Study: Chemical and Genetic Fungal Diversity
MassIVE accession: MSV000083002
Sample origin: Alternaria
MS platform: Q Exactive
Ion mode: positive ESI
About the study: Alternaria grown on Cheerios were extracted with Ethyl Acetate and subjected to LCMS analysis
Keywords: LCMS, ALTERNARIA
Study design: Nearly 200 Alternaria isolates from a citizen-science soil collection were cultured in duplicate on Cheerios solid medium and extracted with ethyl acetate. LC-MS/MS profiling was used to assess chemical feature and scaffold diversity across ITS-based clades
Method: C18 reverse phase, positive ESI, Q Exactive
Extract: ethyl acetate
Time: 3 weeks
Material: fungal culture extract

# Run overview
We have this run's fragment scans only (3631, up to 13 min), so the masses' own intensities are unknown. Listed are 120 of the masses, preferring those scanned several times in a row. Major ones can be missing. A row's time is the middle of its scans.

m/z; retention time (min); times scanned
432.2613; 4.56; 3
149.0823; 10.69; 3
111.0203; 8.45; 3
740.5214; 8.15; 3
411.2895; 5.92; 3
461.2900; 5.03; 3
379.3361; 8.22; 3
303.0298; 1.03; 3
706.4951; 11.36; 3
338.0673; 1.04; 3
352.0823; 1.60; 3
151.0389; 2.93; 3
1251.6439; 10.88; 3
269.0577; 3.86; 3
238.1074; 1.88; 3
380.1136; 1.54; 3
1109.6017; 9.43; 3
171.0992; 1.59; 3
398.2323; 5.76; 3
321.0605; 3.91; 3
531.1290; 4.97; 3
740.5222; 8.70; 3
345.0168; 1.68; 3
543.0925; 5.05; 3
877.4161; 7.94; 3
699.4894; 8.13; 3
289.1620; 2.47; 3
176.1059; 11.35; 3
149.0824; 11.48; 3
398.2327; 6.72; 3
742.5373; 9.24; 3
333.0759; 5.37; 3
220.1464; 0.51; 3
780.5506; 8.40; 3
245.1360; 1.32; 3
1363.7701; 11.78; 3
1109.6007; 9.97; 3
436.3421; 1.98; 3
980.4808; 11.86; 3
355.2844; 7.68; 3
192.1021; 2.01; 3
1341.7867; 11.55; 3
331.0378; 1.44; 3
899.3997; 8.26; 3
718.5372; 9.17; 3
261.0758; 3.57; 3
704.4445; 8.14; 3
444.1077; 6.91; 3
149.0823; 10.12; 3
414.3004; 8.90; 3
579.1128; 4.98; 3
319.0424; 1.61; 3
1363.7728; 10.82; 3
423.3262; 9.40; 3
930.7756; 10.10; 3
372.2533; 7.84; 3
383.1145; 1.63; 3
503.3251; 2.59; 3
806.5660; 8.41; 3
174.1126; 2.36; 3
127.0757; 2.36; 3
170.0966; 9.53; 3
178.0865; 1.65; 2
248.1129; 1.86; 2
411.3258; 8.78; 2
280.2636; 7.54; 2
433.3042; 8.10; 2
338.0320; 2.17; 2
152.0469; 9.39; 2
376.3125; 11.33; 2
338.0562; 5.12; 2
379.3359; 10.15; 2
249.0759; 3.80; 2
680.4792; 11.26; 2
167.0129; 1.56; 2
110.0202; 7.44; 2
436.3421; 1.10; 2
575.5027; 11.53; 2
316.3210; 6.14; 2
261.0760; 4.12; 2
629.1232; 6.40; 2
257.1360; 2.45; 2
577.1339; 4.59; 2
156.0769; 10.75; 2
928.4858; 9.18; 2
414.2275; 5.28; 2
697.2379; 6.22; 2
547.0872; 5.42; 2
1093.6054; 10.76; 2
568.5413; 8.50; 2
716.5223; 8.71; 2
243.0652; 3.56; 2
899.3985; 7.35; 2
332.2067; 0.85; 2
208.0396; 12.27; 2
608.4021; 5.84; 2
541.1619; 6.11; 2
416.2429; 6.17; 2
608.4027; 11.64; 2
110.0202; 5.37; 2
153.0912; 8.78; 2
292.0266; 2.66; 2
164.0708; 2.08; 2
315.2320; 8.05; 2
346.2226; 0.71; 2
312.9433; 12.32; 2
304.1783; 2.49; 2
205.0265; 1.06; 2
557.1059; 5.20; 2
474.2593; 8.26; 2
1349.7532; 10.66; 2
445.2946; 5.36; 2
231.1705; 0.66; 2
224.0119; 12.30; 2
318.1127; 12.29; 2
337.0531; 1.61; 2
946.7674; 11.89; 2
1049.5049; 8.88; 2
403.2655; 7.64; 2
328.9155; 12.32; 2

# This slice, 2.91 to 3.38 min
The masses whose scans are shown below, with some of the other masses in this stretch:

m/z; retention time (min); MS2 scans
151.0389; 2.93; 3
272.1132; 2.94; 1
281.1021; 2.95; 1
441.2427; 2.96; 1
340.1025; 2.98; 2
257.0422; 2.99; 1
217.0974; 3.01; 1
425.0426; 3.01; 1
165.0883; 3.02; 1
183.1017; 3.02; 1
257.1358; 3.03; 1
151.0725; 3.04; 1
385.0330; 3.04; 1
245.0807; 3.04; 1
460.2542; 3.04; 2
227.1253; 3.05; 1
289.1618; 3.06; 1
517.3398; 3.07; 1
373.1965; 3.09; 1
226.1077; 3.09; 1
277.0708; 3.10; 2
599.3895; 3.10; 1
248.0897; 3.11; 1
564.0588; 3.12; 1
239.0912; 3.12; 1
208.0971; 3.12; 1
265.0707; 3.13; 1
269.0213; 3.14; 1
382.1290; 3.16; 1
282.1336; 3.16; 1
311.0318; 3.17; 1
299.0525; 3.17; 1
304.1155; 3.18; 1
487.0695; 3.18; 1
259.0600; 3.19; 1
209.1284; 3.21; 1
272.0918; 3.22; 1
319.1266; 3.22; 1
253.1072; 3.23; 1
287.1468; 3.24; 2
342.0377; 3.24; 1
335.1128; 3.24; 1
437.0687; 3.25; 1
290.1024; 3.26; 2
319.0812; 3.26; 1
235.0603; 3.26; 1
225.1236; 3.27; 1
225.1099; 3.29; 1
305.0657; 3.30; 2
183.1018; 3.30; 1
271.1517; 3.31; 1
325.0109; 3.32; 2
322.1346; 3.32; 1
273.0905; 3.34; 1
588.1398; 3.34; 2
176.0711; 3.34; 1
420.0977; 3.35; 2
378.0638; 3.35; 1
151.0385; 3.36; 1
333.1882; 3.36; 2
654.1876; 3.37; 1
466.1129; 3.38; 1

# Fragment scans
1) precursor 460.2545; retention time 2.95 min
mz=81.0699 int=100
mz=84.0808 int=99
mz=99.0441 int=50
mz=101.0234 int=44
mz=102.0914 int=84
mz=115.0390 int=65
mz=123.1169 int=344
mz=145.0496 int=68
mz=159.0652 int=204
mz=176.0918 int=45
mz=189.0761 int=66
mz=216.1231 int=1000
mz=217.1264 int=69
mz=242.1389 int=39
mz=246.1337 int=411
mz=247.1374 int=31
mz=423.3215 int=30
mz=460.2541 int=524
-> C22H38NO9+; most likely C22H37NO9 as [M+H]+. No structure assigned. Confidence 0.83.
Fragment ions:
m/z 81.0699 C6H9+
m/z 84.0808 C5H10N+
m/z 99.0441 C5H7O2+
m/z 101.0234 C4H5O3+
m/z 102.0914 C5H12NO+
m/z 115.0390 C5H7O3+
m/z 123.1169 C9H15+
m/z 145.0496 C6H9O4+
m/z 159.0652 C7H11O4+
m/z 176.0918 C7H14NO4+
m/z 189.0761 C8H13O5+
m/z 216.1231 C10H18NO4+
m/z 246.1337 C11H20NO5+
m/z 460.2541 C22H38NO9+ precursor
Candidates for C22H37NO9 [M+H]+, with the chance of each:
20% COC(=O)CCC(=O)OC1CC(C)(C)N(CCOC(=O)CCC(=O)OCCO)C(C)(C)C1 (in silico)
80% not listed

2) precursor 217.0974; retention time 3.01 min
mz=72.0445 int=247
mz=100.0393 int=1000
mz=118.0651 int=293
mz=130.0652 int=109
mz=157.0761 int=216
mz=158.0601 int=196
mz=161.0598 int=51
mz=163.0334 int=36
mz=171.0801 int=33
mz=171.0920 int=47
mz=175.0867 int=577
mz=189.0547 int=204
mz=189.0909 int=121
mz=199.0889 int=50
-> Composition C12H13N2O2+; not identified further. Confidence 1.00. Likely class: Indoles and derivatives.
Fragment ions:
m/z 72.0445 C3H6NO+
m/z 100.0393 C4H6NO2+
m/z 118.0651 C8H8N+ loss of C4H5NO2
m/z 130.0652 C9H8N+ loss of C3H5NO2
m/z 157.0761 C10H9N2+ loss of C2H4O2
m/z 158.0601 C10H8NO+ loss of C2H5NO
m/z 161.0598 C10H9O2+ loss of C2H4N2
m/z 171.0920 C11H11N2+ loss of CH2O2
m/z 175.0867 C10H11N2O+ loss of C2H2O

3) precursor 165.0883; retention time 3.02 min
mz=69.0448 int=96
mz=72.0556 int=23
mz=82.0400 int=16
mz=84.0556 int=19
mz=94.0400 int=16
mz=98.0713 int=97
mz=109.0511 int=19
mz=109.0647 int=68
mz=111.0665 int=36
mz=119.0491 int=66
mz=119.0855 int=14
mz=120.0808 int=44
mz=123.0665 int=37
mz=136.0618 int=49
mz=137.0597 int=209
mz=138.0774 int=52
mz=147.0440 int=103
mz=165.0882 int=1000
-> Composition C6H9N6+; not identified further. This scan alone may not settle the call.

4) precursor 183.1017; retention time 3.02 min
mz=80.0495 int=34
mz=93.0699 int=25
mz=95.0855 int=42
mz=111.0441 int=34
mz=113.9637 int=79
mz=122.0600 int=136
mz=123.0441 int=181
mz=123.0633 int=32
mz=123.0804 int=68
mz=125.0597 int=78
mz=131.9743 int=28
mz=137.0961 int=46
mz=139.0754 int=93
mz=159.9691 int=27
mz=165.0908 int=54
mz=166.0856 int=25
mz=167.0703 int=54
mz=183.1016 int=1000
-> C10H15O3+; most likely C10H14O3 as [M+H]+. No structure assigned. Confidence 0.76.
Fragment ions:
m/z 93.0699 C7H9+ loss of C3H6O3
m/z 95.0855 C7H11+ loss of C3H4O3
m/z 111.0441 C6H7O2+ loss of C4H8O
m/z 123.0441 C7H7O2+ loss of C3H8O
m/z 123.0804 C8H11O+ loss of C2H4O2
m/z 125.0597 C7H9O2+ loss of C3H6O
m/z 137.0961 C9H13O+ loss of CH2O2
m/z 139.0754 C8H11O2+ loss of C2H4O
m/z 165.0908 C10H13O2+ loss of H2O
m/z 167.0703 C9H11O3+ loss of CH4
m/z 183.1016 C10H15O3+ precursor

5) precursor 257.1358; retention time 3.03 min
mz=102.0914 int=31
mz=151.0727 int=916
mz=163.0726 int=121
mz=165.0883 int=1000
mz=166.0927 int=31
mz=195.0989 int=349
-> Ion formula probably C9H17N6O3+. Confidence 0.64.
Fragment ions:
m/z 163.0726 C6H7N6+
m/z 165.0883 C6H9N6+ loss of C3H8O3
m/z 195.0989 C7H11N6O+ loss of C2H6O2
Candidates for C9H16N6O3 [M+H]+, with the chance of each:
11% COCNc1nc(NCC=O)nc(NCOC)n1
5% N-[4,6-bis(methoxymethylamino)-1,3,5-triazin-2-yl]acetamide, COCNc1nc(NCOC)nc(NC(C)=O)n1
84% not listed

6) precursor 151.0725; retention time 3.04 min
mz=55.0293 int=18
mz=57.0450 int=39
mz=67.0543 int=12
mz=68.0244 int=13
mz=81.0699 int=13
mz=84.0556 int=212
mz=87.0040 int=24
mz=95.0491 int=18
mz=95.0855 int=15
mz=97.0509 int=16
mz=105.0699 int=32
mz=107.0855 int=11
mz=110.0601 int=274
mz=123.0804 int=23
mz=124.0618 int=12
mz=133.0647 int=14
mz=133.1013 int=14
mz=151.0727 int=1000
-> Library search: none. No formula scored well. Low-mass fragments fit 110.0601 C6H8NO+, 97.0509 C3H5N4+, 95.0855 C7H11+, 95.0491 C6H7O+, 84.0556 C3H6N3+, 57.0450 C2H5N2+.

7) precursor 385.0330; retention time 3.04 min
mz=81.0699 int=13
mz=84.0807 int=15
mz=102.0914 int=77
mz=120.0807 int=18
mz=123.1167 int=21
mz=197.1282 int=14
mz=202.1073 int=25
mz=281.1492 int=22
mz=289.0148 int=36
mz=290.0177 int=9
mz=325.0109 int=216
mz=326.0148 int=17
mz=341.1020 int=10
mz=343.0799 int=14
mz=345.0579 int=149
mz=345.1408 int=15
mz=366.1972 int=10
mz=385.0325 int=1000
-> Ion formula probably C14H16Cl2N2NaO5+. This ion alone may not settle the call. Confidence 0.66.
Fragment ions:
m/z 81.0699 C6H9+
m/z 84.0807 C5H10N+
m/z 102.0914 C5H12NO+
m/z 120.0807 C8H10N+
m/z 123.1167 C9H15+
m/z 202.1073 C9H16NO4+
m/z 289.0148 C11H11Cl2N2O3+ loss of C3H5NaO2
m/z 325.0109 C12H12Cl2N2NaO3+ loss of C2H4O2
m/z 385.0325 C14H16Cl2N2NaO5+ precursor

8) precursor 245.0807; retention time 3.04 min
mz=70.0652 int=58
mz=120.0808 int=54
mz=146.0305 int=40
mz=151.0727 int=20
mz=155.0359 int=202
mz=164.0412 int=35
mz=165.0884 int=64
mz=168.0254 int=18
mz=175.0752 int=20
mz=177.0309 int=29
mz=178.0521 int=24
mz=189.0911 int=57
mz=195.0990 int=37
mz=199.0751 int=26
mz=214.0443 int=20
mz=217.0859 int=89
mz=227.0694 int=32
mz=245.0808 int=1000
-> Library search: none. No formula scored well. Precursor loses H2O to 227.0694, CO to 217.0859, CH2O2 to 199.0751. Low-mass fragments fit 70.0652 C4H8N+.

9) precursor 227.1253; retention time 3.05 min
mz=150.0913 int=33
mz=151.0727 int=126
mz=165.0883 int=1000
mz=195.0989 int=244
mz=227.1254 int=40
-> Ion formula probably C10H20NaO4+. This ion alone may not settle the call. Confidence 0.85.
Fragment ions:
m/z 151.0727 C7H12NaO2+ loss of C3H8O2
m/z 165.0883 C8H14NaO2+ loss of C2H6O2
m/z 195.0989 C9H16NaO3+ loss of CH4O
m/z 227.1254 C10H20NaO4+ precursor

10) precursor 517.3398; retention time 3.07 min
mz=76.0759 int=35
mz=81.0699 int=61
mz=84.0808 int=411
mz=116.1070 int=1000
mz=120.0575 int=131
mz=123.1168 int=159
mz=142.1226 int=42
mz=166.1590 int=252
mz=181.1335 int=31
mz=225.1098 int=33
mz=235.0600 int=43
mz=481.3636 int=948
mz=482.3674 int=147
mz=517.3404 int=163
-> Ion formula probably C27H50ClN2O5+. Confidence 0.51.
Fragment ions:
m/z 81.0699 C6H9+
m/z 84.0808 C5H10N+
m/z 116.1070 C6H14NO+
m/z 120.0575 C5H11ClN+
m/z 123.1168 C9H15+
m/z 142.1226 C8H16NO+
m/z 166.1590 C11H20N+
m/z 481.3636 C27H49N2O5+ loss of HCl
m/z 517.3404 C27H50ClN2O5+ precursor

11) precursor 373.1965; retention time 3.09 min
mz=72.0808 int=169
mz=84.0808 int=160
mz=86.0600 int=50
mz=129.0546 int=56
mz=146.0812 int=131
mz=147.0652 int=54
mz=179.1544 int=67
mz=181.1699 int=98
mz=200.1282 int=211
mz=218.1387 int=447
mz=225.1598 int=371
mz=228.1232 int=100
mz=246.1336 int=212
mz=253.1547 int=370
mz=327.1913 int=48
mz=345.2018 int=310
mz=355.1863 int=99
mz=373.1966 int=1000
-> C17H29N2O7+; most likely C17H28N2O7 as [M+H]+. No structure assigned. Confidence 0.85.
Fragment ions:
m/z 72.0808 C4H10N+
m/z 84.0808 C5H10N+
m/z 86.0600 C4H8NO+
m/z 129.0546 C6H9O3+
m/z 146.0812 C6H12NO3+
m/z 147.0652 C6H11O4+
m/z 179.1544 C11H19N2+
m/z 181.1699 C11H21N2+
m/z 200.1282 C10H18NO3+
m/z 218.1387 C10H20NO4+
m/z 225.1598 C12H21N2O2+
m/z 228.1232 C11H18NO4+
m/z 246.1336 C11H20NO5+
m/z 253.1547 C13H21N2O3+
m/z 327.1913 C16H27N2O5+ loss of CH2O2
m/z 345.2018 C16H29N2O6+ loss of CO
m/z 355.1863 C17H27N2O6+ loss of H2O
m/z 373.1966 C17H29N2O7+ precursor

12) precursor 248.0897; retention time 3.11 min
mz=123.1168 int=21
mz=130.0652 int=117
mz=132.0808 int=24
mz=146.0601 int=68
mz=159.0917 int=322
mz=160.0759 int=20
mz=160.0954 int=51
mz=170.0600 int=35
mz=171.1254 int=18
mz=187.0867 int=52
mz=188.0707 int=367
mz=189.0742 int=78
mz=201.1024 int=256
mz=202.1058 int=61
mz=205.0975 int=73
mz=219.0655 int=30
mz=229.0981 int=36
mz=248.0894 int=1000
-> Ion formula probably C11H15NNaO4+. This scan alone may not settle the call.

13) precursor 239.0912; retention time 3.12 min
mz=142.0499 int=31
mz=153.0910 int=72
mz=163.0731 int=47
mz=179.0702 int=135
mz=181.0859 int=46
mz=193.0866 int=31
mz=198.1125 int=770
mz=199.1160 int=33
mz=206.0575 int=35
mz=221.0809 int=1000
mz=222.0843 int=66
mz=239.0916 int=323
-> C12H15O5+; most likely C12H14O5 as [M+H]+. No structure assigned. Confidence 0.99.
Fragment ions:
m/z 153.0910 C9H13O2+ loss of C3H2O3
m/z 179.0702 C10H11O3+ loss of C2H4O2
m/z 181.0859 C10H13O3+ loss of C2H2O2
m/z 221.0809 C12H13O4+ loss of H2O
m/z 239.0916 C12H15O5+ precursor

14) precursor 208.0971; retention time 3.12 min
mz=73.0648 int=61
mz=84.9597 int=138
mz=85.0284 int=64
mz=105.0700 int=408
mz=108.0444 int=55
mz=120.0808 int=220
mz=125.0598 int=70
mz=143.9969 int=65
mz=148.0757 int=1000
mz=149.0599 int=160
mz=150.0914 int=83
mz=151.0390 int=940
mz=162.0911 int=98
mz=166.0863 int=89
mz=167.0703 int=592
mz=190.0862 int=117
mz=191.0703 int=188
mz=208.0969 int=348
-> Composition C11H14NO3+; not identified further. Confidence 0.99.
Fragment ions:
m/z 73.0648 C4H9O+
m/z 85.0284 C4H5O2+
m/z 105.0700 C8H9+
m/z 108.0444 C6H6NO+
m/z 120.0808 C8H10N+ loss of C3H4O3
m/z 125.0598 C7H9O2+ loss of C4H5NO
m/z 148.0757 C9H10NO+ loss of C2H4O2
m/z 149.0599 C9H9O2+ loss of C2H5NO
m/z 150.0914 C9H12NO+ loss of C2H2O2
m/z 151.0390 C8H7O3+ loss of C3H7N
m/z 162.0911 C10H12NO+ loss of CH2O2
m/z 166.0863 C9H12NO2+ loss of C2H2O
m/z 167.0703 C9H11O3+ loss of C2H3N
m/z 190.0862 C11H12NO2+ loss of H2O
m/z 191.0703 C11H11O3+ loss of NH3
m/z 208.0969 C11H14NO3+ precursor

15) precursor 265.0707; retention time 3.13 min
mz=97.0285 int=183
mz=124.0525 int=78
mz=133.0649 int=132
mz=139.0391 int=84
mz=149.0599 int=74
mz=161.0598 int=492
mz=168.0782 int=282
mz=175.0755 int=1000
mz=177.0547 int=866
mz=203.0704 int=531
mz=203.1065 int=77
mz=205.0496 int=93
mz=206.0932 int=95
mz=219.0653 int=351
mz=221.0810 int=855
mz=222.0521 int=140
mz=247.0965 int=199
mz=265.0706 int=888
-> C13H13O6+; most likely C13H12O6 as [M+H]+. No structure assigned. Confidence 0.83.
Fragment ions:
m/z 97.0285 C5H5O2+
m/z 133.0649 C9H9O+
m/z 139.0391 C7H7O3+
m/z 149.0599 C9H9O2+
m/z 161.0598 C10H9O2+
m/z 175.0755 C11H11O2+ loss of C2H2O4
m/z 177.0547 C10H9O3+ loss of C3H4O3
m/z 203.0704 C12H11O3+ loss of CH2O3
m/z 205.0496 C11H9O4+ loss of C2H4O2
m/z 219.0653 C12H11O4+ loss of CH2O2
m/z 221.0810 C12H13O4+ loss of CO2
m/z 222.0521 C11H10O5+•
m/z 265.0706 C13H13O6+ precursor

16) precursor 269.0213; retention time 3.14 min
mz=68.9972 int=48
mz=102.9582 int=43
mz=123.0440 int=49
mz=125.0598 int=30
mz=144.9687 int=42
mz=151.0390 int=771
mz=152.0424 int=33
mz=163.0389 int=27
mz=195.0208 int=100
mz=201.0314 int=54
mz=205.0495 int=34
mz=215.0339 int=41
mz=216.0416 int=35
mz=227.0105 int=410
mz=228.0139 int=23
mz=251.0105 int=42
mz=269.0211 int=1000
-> C12H10ClO5+; most likely C12H9ClO5 as [M+H]+. No structure assigned. Confidence 0.94.
Fragment ions:
m/z 68.9972 C3HO2+
m/z 102.9582 C3ClO2+
m/z 123.0440 C7H7O2+
m/z 144.9687 C5H2ClO3+
m/z 151.0390 C8H7O3+
m/z 195.0208 C10H8ClO2+ loss of C2H2O3
m/z 205.0495 C11H9O4+ loss of CHClO
m/z 215.0339 C12H7O4+
m/z 227.0105 C10H8ClO4+ loss of C2H2O
m/z 251.0105 C12H8ClO4+ loss of H2O
m/z 269.0211 C12H10ClO5+ precursor

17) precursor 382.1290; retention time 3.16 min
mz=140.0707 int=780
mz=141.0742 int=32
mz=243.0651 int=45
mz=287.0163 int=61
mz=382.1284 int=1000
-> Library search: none. Candidate ion formulas, none certain: C21H20NO6+ 0.93. Top candidate: [M+H]+ of C21H19NO6. Assuming C21H20NO6+: fragments: 243.0651 C14H11O4+, 140.0707 C7H10NO2+.

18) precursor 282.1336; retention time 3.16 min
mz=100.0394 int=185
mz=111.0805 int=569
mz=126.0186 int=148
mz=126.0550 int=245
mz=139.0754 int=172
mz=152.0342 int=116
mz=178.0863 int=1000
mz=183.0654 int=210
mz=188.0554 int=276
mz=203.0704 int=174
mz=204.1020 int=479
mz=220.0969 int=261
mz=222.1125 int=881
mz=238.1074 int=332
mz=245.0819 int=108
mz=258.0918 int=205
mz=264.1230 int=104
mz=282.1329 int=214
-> C14H20NO5+; most likely C14H19NO5 as [M+H]+. No structure assigned. Confidence 0.94.
Fragment ions:
m/z 100.0394 C4H6NO2+
m/z 111.0805 C7H11O+
m/z 126.0186 C5H4NO3+
m/z 126.0550 C6H8NO2+
m/z 139.0754 C8H11O2+
m/z 152.0342 C7H6NO3+
m/z 178.0863 C10H12NO2+
m/z 183.0654 C9H11O4+ loss of C5H9NO
m/z 188.0554 C7H10NO5+ loss of C7H10
m/z 203.0704 C12H11O3+
m/z 204.1020 C12H14NO2+ loss of C2H6O3
m/z 220.0969 C12H14NO3+ loss of C2H6O2
m/z 222.1125 C12H16NO3+ loss of C2H4O2
m/z 238.1074 C12H16NO4+ loss of C2H4O
m/z 264.1230 C14H18NO4+ loss of H2O
m/z 282.1329 C14H20NO5+ precursor

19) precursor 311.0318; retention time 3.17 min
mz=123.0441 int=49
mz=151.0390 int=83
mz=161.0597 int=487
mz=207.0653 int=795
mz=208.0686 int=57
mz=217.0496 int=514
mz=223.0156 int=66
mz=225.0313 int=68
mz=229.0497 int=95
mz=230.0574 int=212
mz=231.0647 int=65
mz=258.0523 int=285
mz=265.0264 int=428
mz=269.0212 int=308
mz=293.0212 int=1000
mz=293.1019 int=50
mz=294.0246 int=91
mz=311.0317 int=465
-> C14H12ClO6+; most likely C14H11ClO6 as [M+H]+. No structure assigned. Confidence 0.99.
Fragment ions:
m/z 123.0441 C7H7O2+
m/z 151.0390 C8H7O3+
m/z 161.0597 C10H9O2+
m/z 207.0653 C11H11O4+
m/z 217.0496 C12H9O4+ loss of C2H3ClO2
m/z 223.0156 C11H8ClO3+ loss of C3H4O3
m/z 225.0313 C11H10ClO3+ loss of C3H2O3
m/z 229.0497 C13H9O4+ loss of CH3ClO2
m/z 230.0574 C13H10O4+•
m/z 231.0647 C13H11O4+ loss of CHClO2
m/z 258.0523 C14H10O5+•
m/z 265.0264 C13H10ClO4+ loss of CH2O2
m/z 269.0212 C12H10ClO5+ loss of C2H2O
m/z 293.0212 C14H10ClO5+ loss of H2O
m/z 311.0317 C14H12ClO6+ precursor

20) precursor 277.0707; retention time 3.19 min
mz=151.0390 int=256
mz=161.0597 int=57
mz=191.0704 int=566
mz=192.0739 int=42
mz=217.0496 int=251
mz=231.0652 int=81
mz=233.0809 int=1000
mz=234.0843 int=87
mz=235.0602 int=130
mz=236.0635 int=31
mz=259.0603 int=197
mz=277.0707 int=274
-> C14H13O6+; most likely C14H12O6 as [M+H]+. No structure assigned. Confidence 0.96.
Fragment ions:
m/z 151.0390 C8H7O3+
m/z 161.0597 C10H9O2+
m/z 191.0704 C11H11O3+ loss of C3H2O3
m/z 217.0496 C12H9O4+ loss of C2H4O2
m/z 231.0652 C13H11O4+ loss of CH2O2
m/z 233.0809 C13H13O4+ loss of CO2
m/z 235.0602 C12H11O5+ loss of C2H2O
m/z 259.0603 C14H11O5+ loss of H2O
m/z 277.0707 C14H13O6+ precursor
Candidates for C14H12O6 [M+H]+, with the chance of each:
18% Cc1cc2cc(O)cc(O)c2c(O)c1C(=O)CC(=O)O
15% 4-(7-hydroxy-5-methyl-4-oxochromen-2-yl)-3-oxobutanoic acid, Cc1cc(O)cc2oc(CC(=O)CC(=O)O)cc(=O)c12 (in silico)
67% not listed

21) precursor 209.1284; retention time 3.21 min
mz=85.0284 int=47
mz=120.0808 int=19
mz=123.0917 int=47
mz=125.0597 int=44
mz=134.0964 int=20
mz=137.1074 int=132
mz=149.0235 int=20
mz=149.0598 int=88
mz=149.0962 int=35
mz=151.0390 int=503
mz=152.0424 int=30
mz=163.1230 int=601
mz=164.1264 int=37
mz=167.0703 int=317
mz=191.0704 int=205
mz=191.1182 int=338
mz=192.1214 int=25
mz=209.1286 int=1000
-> Composition C11H17N2O2+; not identified further. Confidence 0.98.
Fragment ions:
m/z 85.0284 C4H5O2+
m/z 123.0917 C7H11N2+ loss of C4H6O2
m/z 125.0597 C7H9O2+ loss of C4H8N2
m/z 137.1074 C8H13N2+ loss of C3H4O2
m/z 149.0598 C9H9O2+ loss of C2H8N2
m/z 149.0962 C10H13O+ loss of CH4N2O
m/z 163.1230 C10H15N2+ loss of CH2O2
m/z 191.1182 C11H15N2O+ loss of H2O
m/z 209.1286 C11H17N2O2+ precursor

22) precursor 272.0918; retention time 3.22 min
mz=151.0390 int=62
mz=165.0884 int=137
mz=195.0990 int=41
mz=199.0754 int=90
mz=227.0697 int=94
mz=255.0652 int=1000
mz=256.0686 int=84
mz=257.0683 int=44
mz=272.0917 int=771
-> Composition C15H14NO4+; not identified further. Confidence 1.00.
Fragment ions:
m/z 151.0390 C8H7O3+
m/z 199.0754 C13H11O2+ loss of C2H3NO2
m/z 227.0697 C14H11O3+ loss of CH3NO
m/z 255.0652 C15H11O4+ loss of NH3
m/z 272.0917 C15H14NO4+ precursor

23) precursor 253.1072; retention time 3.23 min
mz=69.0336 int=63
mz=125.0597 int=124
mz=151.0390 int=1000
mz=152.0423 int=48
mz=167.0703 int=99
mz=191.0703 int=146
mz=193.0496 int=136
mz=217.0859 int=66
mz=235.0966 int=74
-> C13H17O5+; most likely C13H16O5 as [M+H]+. No structure assigned. Confidence 1.00. Likely class: Organooxygen compounds.
Fragment ions:
m/z 69.0336 C4H5O+
m/z 125.0597 C7H9O2+
m/z 151.0390 C8H7O3+
m/z 167.0703 C9H11O3+ loss of C4H6O2
m/z 191.0703 C11H11O3+ loss of C2H6O2
m/z 193.0496 C10H9O4+ loss of C3H8O
m/z 217.0859 C13H13O3+ loss of 2 H2O
m/z 235.0966 C13H15O4+ loss of H2O

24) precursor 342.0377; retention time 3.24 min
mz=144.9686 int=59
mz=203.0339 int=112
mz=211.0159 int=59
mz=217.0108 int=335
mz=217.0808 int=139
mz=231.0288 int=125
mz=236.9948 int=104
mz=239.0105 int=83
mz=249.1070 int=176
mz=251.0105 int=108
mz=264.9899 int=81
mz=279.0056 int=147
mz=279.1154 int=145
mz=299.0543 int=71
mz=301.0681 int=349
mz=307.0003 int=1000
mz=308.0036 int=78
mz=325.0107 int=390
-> C14H13ClNO7+; most likely C14H9ClO7 as [M+NH4]+. No structure assigned. Confidence 0.97.
Fragment ions:
m/z 144.9686 C5H2ClO3+
m/z 203.0339 C11H7O4+
m/z 211.0159 C10H8ClO3+
m/z 231.0288 C12H7O5+
m/z 236.9948 C11H6ClO4+
m/z 239.0105 C11H8ClO4+
m/z 251.0105 C12H8ClO4+ loss of C2H5NO3
m/z 264.9899 C12H6ClO5+ loss of C2H7NO2
m/z 279.0056 C13H8ClO5+ loss of CH5NO2
m/z 307.0003 C14H8ClO6+ loss of H2O + NH3
m/z 325.0107 C14H10ClO7+ loss of NH3

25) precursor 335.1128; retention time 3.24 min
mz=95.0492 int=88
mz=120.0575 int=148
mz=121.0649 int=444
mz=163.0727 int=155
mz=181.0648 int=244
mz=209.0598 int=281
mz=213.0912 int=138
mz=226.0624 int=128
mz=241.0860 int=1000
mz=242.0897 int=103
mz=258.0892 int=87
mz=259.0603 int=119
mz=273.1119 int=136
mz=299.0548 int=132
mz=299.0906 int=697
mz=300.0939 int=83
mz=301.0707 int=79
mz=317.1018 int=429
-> C17H19O7+; most likely C17H18O7 as [M+H]+. No structure assigned. Confidence 0.95.
Fragment ions:
m/z 95.0492 C6H7O+
m/z 120.0575 C8H8O+•
m/z 121.0649 C8H9O+
m/z 181.0648 C13H9O+
m/z 209.0598 C14H9O2+
m/z 213.0912 C14H13O2+
m/z 226.0624 C14H10O3+•
m/z 241.0860 C15H13O3+ loss of C2H6O4
m/z 259.0603 C14H11O5+ loss of C3H8O2
m/z 273.1119 C16H17O4+ loss of CH2O3
m/z 299.0906 C17H15O5+ loss of 2 H2O
m/z 301.0707 C16H13O6+
m/z 317.1018 C17H17O6+ loss of H2O

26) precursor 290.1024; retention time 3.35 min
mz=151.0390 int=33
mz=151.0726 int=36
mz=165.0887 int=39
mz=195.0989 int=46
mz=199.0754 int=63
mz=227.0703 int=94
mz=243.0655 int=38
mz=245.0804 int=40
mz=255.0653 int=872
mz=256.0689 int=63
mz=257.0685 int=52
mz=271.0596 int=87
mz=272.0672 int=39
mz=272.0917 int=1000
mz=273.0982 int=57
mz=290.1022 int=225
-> Composition C15H16NO5+; not identified further. Confidence 1.00.
Fragment ions:
m/z 199.0754 C13H11O2+ loss of C2H5NO3
m/z 227.0703 C14H11O3+ loss of CH5NO2
m/z 245.0804 C14H13O4+ loss of CH3NO
m/z 255.0653 C15H11O4+ loss of H2O + NH3
m/z 272.0917 C15H14NO4+ loss of H2O
m/z 290.1022 C15H16NO5+ precursor

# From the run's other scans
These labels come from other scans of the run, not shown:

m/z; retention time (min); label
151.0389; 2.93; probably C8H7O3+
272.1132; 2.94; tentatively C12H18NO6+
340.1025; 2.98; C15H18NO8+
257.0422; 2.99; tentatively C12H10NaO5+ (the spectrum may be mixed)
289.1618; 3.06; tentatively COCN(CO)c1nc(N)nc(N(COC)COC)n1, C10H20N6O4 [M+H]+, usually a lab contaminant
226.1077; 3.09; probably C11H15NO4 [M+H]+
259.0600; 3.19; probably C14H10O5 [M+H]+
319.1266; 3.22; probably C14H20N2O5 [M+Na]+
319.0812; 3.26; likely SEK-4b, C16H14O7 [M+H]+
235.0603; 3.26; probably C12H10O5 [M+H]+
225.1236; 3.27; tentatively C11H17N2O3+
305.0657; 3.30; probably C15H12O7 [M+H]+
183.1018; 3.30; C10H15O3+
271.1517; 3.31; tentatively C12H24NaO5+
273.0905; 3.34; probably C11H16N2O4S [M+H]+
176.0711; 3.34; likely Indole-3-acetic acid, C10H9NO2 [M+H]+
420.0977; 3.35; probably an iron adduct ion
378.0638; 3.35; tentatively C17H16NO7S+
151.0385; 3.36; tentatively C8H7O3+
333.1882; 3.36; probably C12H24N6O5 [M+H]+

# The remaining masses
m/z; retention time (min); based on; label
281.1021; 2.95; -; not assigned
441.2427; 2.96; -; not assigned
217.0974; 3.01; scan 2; C12H13N2O2+
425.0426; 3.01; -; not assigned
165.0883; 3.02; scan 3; probably C6H9N6+
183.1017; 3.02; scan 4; probably C10H14O3 [M+H]+
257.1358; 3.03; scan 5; tentatively C9H17N6O3+
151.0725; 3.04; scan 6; not assigned
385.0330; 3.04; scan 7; tentatively C14H16Cl2N2NaO5+
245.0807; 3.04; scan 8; not assigned
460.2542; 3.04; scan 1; probably C22H37NO9 [M+H]+
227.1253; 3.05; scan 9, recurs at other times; tentatively C10H20NaO4+ (perhaps background, or a peak's tail)
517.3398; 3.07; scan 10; tentatively C27H50ClN2O5+
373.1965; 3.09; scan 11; probably C17H28N2O7 [M+H]+
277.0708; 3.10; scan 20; probably C14H12O6 [M+H]+
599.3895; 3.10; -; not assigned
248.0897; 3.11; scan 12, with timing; probably [M+Na]+ of the molecule that gives 226.1077 (C11H15NO4)
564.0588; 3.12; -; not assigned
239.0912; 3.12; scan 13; probably C12H14O5 [M+H]+
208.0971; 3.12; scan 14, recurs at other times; C11H14NO3+ (perhaps background, or a peak's tail)
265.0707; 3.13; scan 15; probably C13H12O6 [M+H]+
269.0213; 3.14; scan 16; probably C12H9ClO5 [M+H]+
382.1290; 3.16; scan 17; not assigned
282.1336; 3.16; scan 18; probably C14H19NO5 [M+H]+
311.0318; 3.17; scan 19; probably C14H11ClO6 [M+H]+
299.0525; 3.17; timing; probably [M+Na]+ of the molecule that gives 277.0708 (C14H12O6)
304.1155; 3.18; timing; probably [M+Na]+ of the molecule that gives 282.1336 (C14H19NO5)
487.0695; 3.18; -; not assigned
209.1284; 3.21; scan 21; C11H17N2O2+
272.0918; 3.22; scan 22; C15H14NO4+
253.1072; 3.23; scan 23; probably C13H16O5 [M+H]+
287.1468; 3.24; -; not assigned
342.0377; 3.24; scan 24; probably C14H9ClO7 [M+NH4]+
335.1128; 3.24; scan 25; probably C17H18O7 [M+H]+
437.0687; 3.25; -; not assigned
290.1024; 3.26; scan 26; C15H16NO5+
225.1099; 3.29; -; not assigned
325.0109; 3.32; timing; probably [M+H]+ of the molecule that gives 342.0377 (C14H9ClO7)
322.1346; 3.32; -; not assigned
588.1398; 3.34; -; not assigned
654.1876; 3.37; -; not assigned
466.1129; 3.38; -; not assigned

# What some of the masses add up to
- At 3.09 min, 2 masses probably come from one molecule, C11H15NO4: 226.1077 [M+H]+ and 248.0897 [M+Na]+.
- At 3.10 min, 2 masses probably come from one molecule, C14H12O6: 277.0708 [M+H]+ and 299.0525 [M+Na]+.
- At 3.16 min, 2 masses probably come from one molecule, C14H19NO5: 282.1336 [M+H]+ and 304.1155 [M+Na]+.
- At 3.24 min, 2 masses probably come from one molecule, C14H9ClO7: 342.0377 [M+NH4]+ and 325.0109 [M+H]+.